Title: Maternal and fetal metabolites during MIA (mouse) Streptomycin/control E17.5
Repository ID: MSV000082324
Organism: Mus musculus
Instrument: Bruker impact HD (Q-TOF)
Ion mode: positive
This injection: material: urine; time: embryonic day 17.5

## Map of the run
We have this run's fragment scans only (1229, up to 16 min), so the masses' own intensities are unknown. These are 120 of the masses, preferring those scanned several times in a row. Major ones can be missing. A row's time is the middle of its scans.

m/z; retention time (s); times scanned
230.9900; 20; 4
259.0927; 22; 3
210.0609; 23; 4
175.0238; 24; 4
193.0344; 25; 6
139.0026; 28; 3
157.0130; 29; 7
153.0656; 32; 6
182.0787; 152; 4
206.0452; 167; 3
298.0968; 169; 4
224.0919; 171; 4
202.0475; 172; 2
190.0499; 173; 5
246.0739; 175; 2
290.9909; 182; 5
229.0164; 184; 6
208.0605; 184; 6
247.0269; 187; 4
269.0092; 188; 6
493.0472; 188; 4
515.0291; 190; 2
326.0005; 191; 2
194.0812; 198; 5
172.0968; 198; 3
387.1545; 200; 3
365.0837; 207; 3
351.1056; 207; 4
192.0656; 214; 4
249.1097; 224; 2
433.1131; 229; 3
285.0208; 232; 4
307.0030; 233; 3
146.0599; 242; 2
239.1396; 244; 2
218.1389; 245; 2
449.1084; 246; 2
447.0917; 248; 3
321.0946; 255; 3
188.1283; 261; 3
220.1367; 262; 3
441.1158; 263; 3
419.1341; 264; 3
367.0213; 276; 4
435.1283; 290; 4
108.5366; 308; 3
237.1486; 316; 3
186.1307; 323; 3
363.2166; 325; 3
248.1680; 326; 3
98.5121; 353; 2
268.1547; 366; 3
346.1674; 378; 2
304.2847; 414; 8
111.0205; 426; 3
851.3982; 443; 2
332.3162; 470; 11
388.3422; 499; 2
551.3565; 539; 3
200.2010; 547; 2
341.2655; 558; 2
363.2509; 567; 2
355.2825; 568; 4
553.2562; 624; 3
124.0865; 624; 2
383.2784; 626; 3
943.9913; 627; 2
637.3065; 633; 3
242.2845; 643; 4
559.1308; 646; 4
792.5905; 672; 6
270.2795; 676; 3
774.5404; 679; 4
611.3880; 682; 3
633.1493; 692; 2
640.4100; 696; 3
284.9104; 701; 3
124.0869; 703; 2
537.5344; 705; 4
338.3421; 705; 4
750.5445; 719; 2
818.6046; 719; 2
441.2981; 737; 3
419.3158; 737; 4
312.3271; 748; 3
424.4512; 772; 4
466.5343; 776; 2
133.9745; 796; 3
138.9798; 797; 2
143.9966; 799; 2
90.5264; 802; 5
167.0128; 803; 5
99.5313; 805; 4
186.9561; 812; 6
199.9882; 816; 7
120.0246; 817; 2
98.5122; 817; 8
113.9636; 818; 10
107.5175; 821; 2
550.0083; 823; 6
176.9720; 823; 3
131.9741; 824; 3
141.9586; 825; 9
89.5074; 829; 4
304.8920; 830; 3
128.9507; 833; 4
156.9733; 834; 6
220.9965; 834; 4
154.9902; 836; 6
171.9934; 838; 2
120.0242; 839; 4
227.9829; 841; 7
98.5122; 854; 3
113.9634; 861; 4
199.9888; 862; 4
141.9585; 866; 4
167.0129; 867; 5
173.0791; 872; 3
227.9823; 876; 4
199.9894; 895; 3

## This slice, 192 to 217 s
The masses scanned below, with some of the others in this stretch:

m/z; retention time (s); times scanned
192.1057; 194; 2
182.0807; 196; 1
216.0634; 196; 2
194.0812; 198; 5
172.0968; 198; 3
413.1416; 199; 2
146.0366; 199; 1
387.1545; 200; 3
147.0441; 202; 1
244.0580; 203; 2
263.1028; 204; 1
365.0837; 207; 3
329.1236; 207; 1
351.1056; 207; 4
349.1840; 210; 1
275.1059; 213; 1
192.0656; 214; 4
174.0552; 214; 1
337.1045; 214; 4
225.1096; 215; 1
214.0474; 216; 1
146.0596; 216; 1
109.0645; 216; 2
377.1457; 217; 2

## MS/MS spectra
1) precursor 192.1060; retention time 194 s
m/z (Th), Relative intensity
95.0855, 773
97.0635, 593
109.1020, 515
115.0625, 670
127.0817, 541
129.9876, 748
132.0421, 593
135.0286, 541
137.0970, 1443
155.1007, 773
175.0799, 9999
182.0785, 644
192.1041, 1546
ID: Tentative composition C8H18NO2S+.
Annotated peaks:
95.0855 = C7H11+
109.1020 = C8H13+
175.0799 = C8H15O2S+ (NH3 lost)
192.1041 = C8H18NO2S+ (precursor)

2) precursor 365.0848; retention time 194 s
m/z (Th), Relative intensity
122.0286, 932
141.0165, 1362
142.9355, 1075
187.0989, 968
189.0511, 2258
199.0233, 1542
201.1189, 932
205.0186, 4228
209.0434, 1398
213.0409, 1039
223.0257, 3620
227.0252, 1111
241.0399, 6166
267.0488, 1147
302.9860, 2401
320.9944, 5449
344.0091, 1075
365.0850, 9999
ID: Losses from the precursor: C6H8O6 to 189.0511. No confident formula. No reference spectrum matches.

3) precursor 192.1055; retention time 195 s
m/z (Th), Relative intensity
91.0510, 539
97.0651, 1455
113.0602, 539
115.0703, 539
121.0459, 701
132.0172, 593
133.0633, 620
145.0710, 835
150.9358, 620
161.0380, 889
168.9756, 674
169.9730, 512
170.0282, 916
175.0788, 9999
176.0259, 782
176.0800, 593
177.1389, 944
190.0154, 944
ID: Composition C8H18NO2S+; not identified further. This scan alone may not settle the call.
Annotated peaks:
97.0651 = C6H9O+
113.0602 = C6H9O2+
175.0788 = C8H15O2S+ (NH3 lost)

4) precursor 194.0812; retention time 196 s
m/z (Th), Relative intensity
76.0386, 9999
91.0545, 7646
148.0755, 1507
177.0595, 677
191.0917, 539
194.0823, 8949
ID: Tentatively Phenylacetylglycine, O=C(O)CNC(=O)Cc1ccccc1 (C10H11NO3, [M+H]+).
Annotated peaks:
76.0386 = C2H6NO2+
91.0545 = C7H7+
148.0755 = C9H10NO+ (CH2O2 lost)
194.0823 = C10H12NO3+ (precursor)
Possible structures for C10H11NO3 [M+H]+ (probability):
Phenylacetylglycine, O=C(O)CNC(=O)Cc1ccccc1: 0.62
other: 0.38

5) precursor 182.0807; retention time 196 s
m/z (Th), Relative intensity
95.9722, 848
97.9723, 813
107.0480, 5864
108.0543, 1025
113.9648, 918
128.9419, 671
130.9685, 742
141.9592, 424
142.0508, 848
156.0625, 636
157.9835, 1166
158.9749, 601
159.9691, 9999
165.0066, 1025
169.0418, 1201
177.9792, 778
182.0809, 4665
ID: Losses from the precursor: C2H5NO2 to 107.0480. No confident formula. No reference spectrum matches.

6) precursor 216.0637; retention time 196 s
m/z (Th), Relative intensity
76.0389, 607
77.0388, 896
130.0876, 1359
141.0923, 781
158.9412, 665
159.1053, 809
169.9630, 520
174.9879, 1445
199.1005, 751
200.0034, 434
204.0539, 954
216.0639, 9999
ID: Elutes with scan 4, and the two masses fit one molecule, C10H11NO3, as [M+H]+ there and [M+Na]+ here. That would make the ion C10H11NNaO3+.

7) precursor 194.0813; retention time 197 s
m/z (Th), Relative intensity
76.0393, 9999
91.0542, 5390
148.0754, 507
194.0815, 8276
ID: [M+H]+ of Phenylacetylglycine (C10H11NO3); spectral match. O=C(O)CNC(=O)Cc1ccccc1.
Annotated peaks:
76.0393 = C2H6NO2+
91.0542 = C7H7+ benzyl/tropylium
194.0815 = C10H12NO3+ (precursor)

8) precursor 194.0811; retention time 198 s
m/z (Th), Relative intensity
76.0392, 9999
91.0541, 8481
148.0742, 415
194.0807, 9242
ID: [M+H]+, C10H11NO3, O=C(O)CNC(=O)Cc1ccccc1, Phenylacetylglycine [level 2] No standard was run, so an isomer is possible.
Annotated peaks:
76.0392 = C2H6NO2+
91.0541 = C7H7+ benzyl/tropylium
194.0807 = C10H12NO3+ (precursor)

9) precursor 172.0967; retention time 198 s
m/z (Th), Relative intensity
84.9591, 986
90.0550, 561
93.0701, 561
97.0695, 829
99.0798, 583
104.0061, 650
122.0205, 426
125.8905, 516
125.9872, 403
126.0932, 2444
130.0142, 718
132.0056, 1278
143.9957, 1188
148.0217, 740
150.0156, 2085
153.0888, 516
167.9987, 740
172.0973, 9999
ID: Ion C8H14NO3+, likely [M+H]+ of C8H13NO3; structure open.

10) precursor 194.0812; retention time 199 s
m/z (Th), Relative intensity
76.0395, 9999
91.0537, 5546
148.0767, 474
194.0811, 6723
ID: Composition C10H12NO3+; not identified further. Class: Carboxylic acids and derivatives. May be an in-source fragment.
Annotated peaks:
76.0395 = C2H6NO2+
91.0537 = C7H7+
148.0767 = C9H10NO+ (CH2O2 lost)
194.0811 = C10H12NO3+ (precursor)

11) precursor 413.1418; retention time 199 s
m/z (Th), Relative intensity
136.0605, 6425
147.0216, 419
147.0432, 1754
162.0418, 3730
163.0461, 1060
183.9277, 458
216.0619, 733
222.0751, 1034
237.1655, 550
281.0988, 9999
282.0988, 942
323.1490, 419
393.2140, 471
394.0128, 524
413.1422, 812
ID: Likely N6-Threonylcarbamoyladenosine, CC(O)C(NC(=O)Nc1ncnc2c1ncn2C1OC(CO)C(O)C1O)C(=O)O (C15H20N6O8, [M+H]+).
Annotated peaks:
136.0605 = C4H10NO4+
162.0418 = C6H4N5O+
216.0619 = C7H10N3O5+
323.1490 = C13H19N6O4+ (C2H2O4 lost)
413.1422 = C15H21N6O8+ (precursor)
Possible structures for C15H20N6O8 [M+H]+ (probability):
N6-Threonylcarbamoyladenosine, CC(O)C(NC(=O)Nc1ncnc2c1ncn2C1OC(CO)C(O)C1O)C(=O)O: 0.75
CC(O)C(N)C(=O)OC(=O)Nc1ncnc2c1ncn2C1OC(CO)C(O)C1O: 0.04
other: 0.21

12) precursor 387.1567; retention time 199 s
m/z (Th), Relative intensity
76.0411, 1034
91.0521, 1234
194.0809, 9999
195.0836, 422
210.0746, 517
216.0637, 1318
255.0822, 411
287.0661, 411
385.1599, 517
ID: Comes out with scan 7, and the two masses fit one molecule, C10H11NO3, as [M+H]+ there and [2M+H]+ here. Tentatively Phenylacetylglycine, O=C(O)CNC(=O)Cc1ccccc1 (C10H11NO3, [2M+H]+). This ion alone may not settle the call.
Annotated peaks:
194.0809 = C10H12NO3+
255.0822 = C19H11O+
287.0661 = C14H11N2O5+

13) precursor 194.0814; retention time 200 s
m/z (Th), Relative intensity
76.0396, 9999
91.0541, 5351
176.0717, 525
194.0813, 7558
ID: Neutral formula C10H11NO3 ([M+H]+); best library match Phenylacetylglycine, SMILES O=C(O)CNC(=O)Cc1ccccc1.
Annotated peaks:
76.0396 = C2H6NO2+
91.0541 = C7H7+ benzyl/tropylium
176.0717 = C10H10NO2+ (H2O lost)
194.0813 = C10H12NO3+ (precursor)

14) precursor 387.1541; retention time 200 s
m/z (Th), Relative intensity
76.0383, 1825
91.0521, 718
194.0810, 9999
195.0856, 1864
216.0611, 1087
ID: Elutes with scan 7, and the two masses fit one molecule, C10H11NO3, as [M+H]+ there and [2M+H]+ here. That would make the ion C20H23N2O6+.
Annotated peaks:
76.0383 = C2H6NO2+
194.0810 = C10H12NO3+

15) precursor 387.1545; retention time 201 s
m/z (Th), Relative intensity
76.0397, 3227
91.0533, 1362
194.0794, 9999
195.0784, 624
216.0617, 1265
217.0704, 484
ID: Appears at about the same time as scan 7, and the two masses fit one molecule, C10H11NO3, as [M+H]+ there and [2M+H]+ here. The ion is then C20H23N2O6+.
Annotated peaks:
76.0397 = C2H6NO2+
91.0533 = C7H7+
195.0784 = C9H11N2O3+
217.0704 = C9H13O6+

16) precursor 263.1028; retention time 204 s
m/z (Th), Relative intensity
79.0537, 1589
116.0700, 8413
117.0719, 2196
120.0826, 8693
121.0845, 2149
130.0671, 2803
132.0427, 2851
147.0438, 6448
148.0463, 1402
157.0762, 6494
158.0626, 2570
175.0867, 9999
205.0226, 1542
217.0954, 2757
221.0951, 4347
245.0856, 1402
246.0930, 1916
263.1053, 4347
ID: Tentative composition C13H15N2O4+. This scan alone may not settle the call.

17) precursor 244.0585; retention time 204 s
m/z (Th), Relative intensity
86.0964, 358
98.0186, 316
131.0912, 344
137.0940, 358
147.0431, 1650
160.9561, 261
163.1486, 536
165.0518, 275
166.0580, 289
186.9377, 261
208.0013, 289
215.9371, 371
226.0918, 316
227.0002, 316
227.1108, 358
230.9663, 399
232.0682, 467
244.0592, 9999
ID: Tentative composition C11H11NNaO4+. This ion alone may not settle the call.

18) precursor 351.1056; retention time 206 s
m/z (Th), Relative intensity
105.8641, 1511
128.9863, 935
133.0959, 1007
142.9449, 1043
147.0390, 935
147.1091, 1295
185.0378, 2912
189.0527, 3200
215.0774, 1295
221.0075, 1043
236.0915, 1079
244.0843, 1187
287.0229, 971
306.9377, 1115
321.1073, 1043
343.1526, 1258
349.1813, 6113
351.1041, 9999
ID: Tentative composition C15H20NaO8+.

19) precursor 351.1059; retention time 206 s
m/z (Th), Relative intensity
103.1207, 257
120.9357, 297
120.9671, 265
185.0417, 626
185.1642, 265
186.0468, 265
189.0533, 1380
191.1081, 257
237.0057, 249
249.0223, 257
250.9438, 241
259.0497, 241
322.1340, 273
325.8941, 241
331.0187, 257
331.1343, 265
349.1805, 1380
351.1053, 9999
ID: Ion C15H20NaO8+, likely [M+Na]+ of C15H20O8; structure open.

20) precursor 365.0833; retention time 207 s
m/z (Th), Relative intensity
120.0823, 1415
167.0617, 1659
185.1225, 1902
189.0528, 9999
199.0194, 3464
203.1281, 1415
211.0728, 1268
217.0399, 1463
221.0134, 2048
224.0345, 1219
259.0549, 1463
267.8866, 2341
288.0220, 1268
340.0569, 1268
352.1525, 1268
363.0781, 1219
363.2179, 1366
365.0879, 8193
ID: Losses from the precursor: C6H8O6 to 189.0528. Candidate ion formulas, none certain: C16H18ClN4O2S+ 0.15. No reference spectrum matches.

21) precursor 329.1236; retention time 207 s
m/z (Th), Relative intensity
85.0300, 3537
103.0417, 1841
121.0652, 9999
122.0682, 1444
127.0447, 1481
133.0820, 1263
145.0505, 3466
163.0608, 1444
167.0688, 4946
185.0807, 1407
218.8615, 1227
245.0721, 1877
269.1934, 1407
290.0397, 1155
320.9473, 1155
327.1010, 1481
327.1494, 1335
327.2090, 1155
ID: Comes out with scan 19, and together they fit one molecule, C15H20O8, as [M+Na]+ there and [M+H]+ here. That would make the ion C15H21O8+.

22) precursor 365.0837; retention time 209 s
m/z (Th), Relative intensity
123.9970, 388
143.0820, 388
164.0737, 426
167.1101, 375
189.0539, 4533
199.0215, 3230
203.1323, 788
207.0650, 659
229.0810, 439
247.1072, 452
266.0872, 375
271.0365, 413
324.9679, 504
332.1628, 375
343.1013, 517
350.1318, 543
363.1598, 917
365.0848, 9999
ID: Candidate ion formulas, none certain: C16H18ClN4O2S+ 0.11. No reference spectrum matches.

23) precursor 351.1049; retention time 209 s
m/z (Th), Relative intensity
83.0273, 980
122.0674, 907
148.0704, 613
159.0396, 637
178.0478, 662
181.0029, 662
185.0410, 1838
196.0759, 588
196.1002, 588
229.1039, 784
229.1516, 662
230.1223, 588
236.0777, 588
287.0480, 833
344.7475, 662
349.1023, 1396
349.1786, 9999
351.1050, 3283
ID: Composition C15H20NaO8+; not identified further. This scan alone may not settle the call. Much of the strong signal is not assigned to this ion.

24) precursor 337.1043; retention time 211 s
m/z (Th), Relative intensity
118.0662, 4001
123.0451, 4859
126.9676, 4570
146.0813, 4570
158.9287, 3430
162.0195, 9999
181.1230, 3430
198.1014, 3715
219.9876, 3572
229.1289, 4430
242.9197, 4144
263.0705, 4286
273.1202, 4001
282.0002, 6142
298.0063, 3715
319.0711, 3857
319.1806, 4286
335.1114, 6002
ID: No confident formula. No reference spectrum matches.

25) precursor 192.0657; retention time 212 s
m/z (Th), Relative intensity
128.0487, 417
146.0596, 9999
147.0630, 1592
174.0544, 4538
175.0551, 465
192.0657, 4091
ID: [M+H]+ of C10H9NO3; a weak lead is (2-oxo-2,3-dihydro-1H-indol-3-yl)acetic acid, O=C(O)CC1C(O)=Nc2ccccc21 or something close to it. Class: Indoles and derivatives.
Annotated peaks:
128.0487 = C9H6N+ (CH2O2 + H2O lost)
146.0596 = C9H8NO+ (CH2O2 lost)
174.0544 = C10H8NO2+ (H2O lost)
192.0657 = C10H10NO3+ (precursor)
Possible structures for C10H9NO3 [M+H]+ (probability):
(2-oxo-2,3-dihydro-1H-indol-3-yl)acetic acid, O=C(O)CC1C(O)=Nc2ccccc21: 0.43
4-hydroxy-1,2-dihydroquinoline-2-carboxylic acid, O=C(O)C1C=C(O)c2ccccc2N1: 0.03
other: 0.54

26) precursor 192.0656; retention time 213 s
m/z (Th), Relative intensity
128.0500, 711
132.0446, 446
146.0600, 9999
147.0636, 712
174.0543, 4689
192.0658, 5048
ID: [M+H]+ of C10H9NO3; a weak lead is (2-oxo-2,3-dihydro-1H-indol-3-yl)acetic acid, O=C(O)CC1C(O)=Nc2ccccc21 or something close to it.
Annotated peaks:
128.0500 = C9H6N+ (CH2O2 + H2O lost)
132.0446 = C8H6NO+ (C2H4O2 lost)
146.0600 = C9H8NO+ (CH2O2 lost)
174.0543 = C10H8NO2+ (H2O lost)
192.0658 = C10H10NO3+ (precursor)
Possible structures for C10H9NO3 [M+H]+ (probability):
(2-oxo-2,3-dihydro-1H-indol-3-yl)acetic acid, O=C(O)CC1C(O)=Nc2ccccc21: 0.43
4-hydroxy-1,2-dihydroquinoline-2-carboxylic acid, O=C(O)C1C=C(O)c2ccccc2N1: 0.03
other: 0.54

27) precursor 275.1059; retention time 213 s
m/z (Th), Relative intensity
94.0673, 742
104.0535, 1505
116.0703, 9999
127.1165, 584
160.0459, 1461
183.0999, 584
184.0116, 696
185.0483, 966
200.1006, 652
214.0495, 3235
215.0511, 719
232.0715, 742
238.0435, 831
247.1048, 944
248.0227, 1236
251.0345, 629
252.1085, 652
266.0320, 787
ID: No confident formula. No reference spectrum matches.

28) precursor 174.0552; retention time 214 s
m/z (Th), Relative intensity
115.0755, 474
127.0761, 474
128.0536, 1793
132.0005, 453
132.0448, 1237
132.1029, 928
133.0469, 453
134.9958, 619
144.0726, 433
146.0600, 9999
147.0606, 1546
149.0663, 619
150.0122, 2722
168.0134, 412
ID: Comes out with scan 25, and the two masses fit one molecule, C10H9NO3, as [M+H]+ there and [M+H-H2O]+ here. The ion is then C10H8NO2+.
Annotated peaks:
132.0448 = C8H6NO+ (C2H2O lost)
146.0600 = C9H8NO+ (CO lost)
Possible structures (probability):
(2-oxo-2,3-dihydro-1H-indol-3-yl)acetic acid, O=C(O)CC1C(O)=Nc2ccccc21 as [M+H-H2O]+: 0.08
N-Phenylmaleimide, O=C1C=CC(=O)N1c1ccccc1 as [M+H]+: 0.03
other: 0.89

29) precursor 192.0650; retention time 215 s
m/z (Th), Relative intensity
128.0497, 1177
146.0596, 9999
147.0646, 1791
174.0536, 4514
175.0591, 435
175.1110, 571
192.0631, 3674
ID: Losses from the precursor: H2O to 174.0536, CH2O2 to 146.0596, CH2O2 + H2O to 128.0497. No confident formula. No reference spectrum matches.

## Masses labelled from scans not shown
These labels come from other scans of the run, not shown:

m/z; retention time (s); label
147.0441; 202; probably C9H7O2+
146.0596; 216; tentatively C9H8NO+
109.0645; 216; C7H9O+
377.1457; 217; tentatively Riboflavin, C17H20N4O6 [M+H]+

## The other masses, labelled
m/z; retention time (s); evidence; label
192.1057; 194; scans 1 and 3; tentatively C8H18NO2S+
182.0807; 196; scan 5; unassigned
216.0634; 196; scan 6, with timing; probably [M+Na]+ of the molecule that gives 194.0812 (putatively Phenylacetylglycine)
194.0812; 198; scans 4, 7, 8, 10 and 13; putatively Phenylacetylglycine, C10H11NO3 [M+H]+
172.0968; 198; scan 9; probably C8H13NO3 [M+H]+
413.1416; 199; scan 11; likely N6-Threonylcarbamoyladenosine, C15H20N6O8 [M+H]+
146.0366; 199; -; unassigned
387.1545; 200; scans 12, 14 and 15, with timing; probably [2M+H]+ of the molecule that gives 194.0812 (putatively Phenylacetylglycine)
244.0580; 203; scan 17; tentatively C11H11NNaO4+
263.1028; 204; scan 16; tentatively C13H15N2O4+
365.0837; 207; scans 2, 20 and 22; unassigned
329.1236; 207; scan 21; probably C15H20O8 [M+H]+ (the spectrum may be mixed)
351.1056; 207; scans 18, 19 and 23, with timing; probably [M+Na]+ of the molecule that gives 329.1236 (C15H20O8)
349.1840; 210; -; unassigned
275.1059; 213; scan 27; unassigned
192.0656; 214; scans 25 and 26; tentatively (2-oxo-2,3-dihydro-1H-indol-3-yl)acetic acid or an isomer, C10H9NO3 [M+H]+
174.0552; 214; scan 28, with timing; probably [M+H-H2O]+ of the molecule that gives 192.0656 (tentatively (2-oxo-2,3-dihydro-1H-indol-3-yl)acetic acid or an isomer)
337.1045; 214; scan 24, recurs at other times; unassigned (perhaps background, or a peak's tail)
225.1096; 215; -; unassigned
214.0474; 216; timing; probably [M+Na]+ of the molecule that gives 192.0656 (tentatively (2-oxo-2,3-dihydro-1H-indol-3-yl)acetic acid or an isomer)

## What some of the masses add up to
- At 198 s, 3 masses probably come from one molecule, putatively Phenylacetylglycine (C10H11NO3): 194.0812 [M+H]+, 216.0634 [M+Na]+ and 387.1545 [2M+H]+.
- At 207 s, 2 masses probably come from one molecule, C15H20O8: 329.1236 [M+H]+ and 351.1056 [M+Na]+.
- At 214 s, 3 masses probably come from one molecule, tentatively (2-oxo-2,3-dihydro-1H-indol-3-yl)acetic acid or an isomer (C10H9NO3): 192.0656 [M+H]+, 214.0474 [M+Na]+ and 174.0552 [M+H-H2O]+.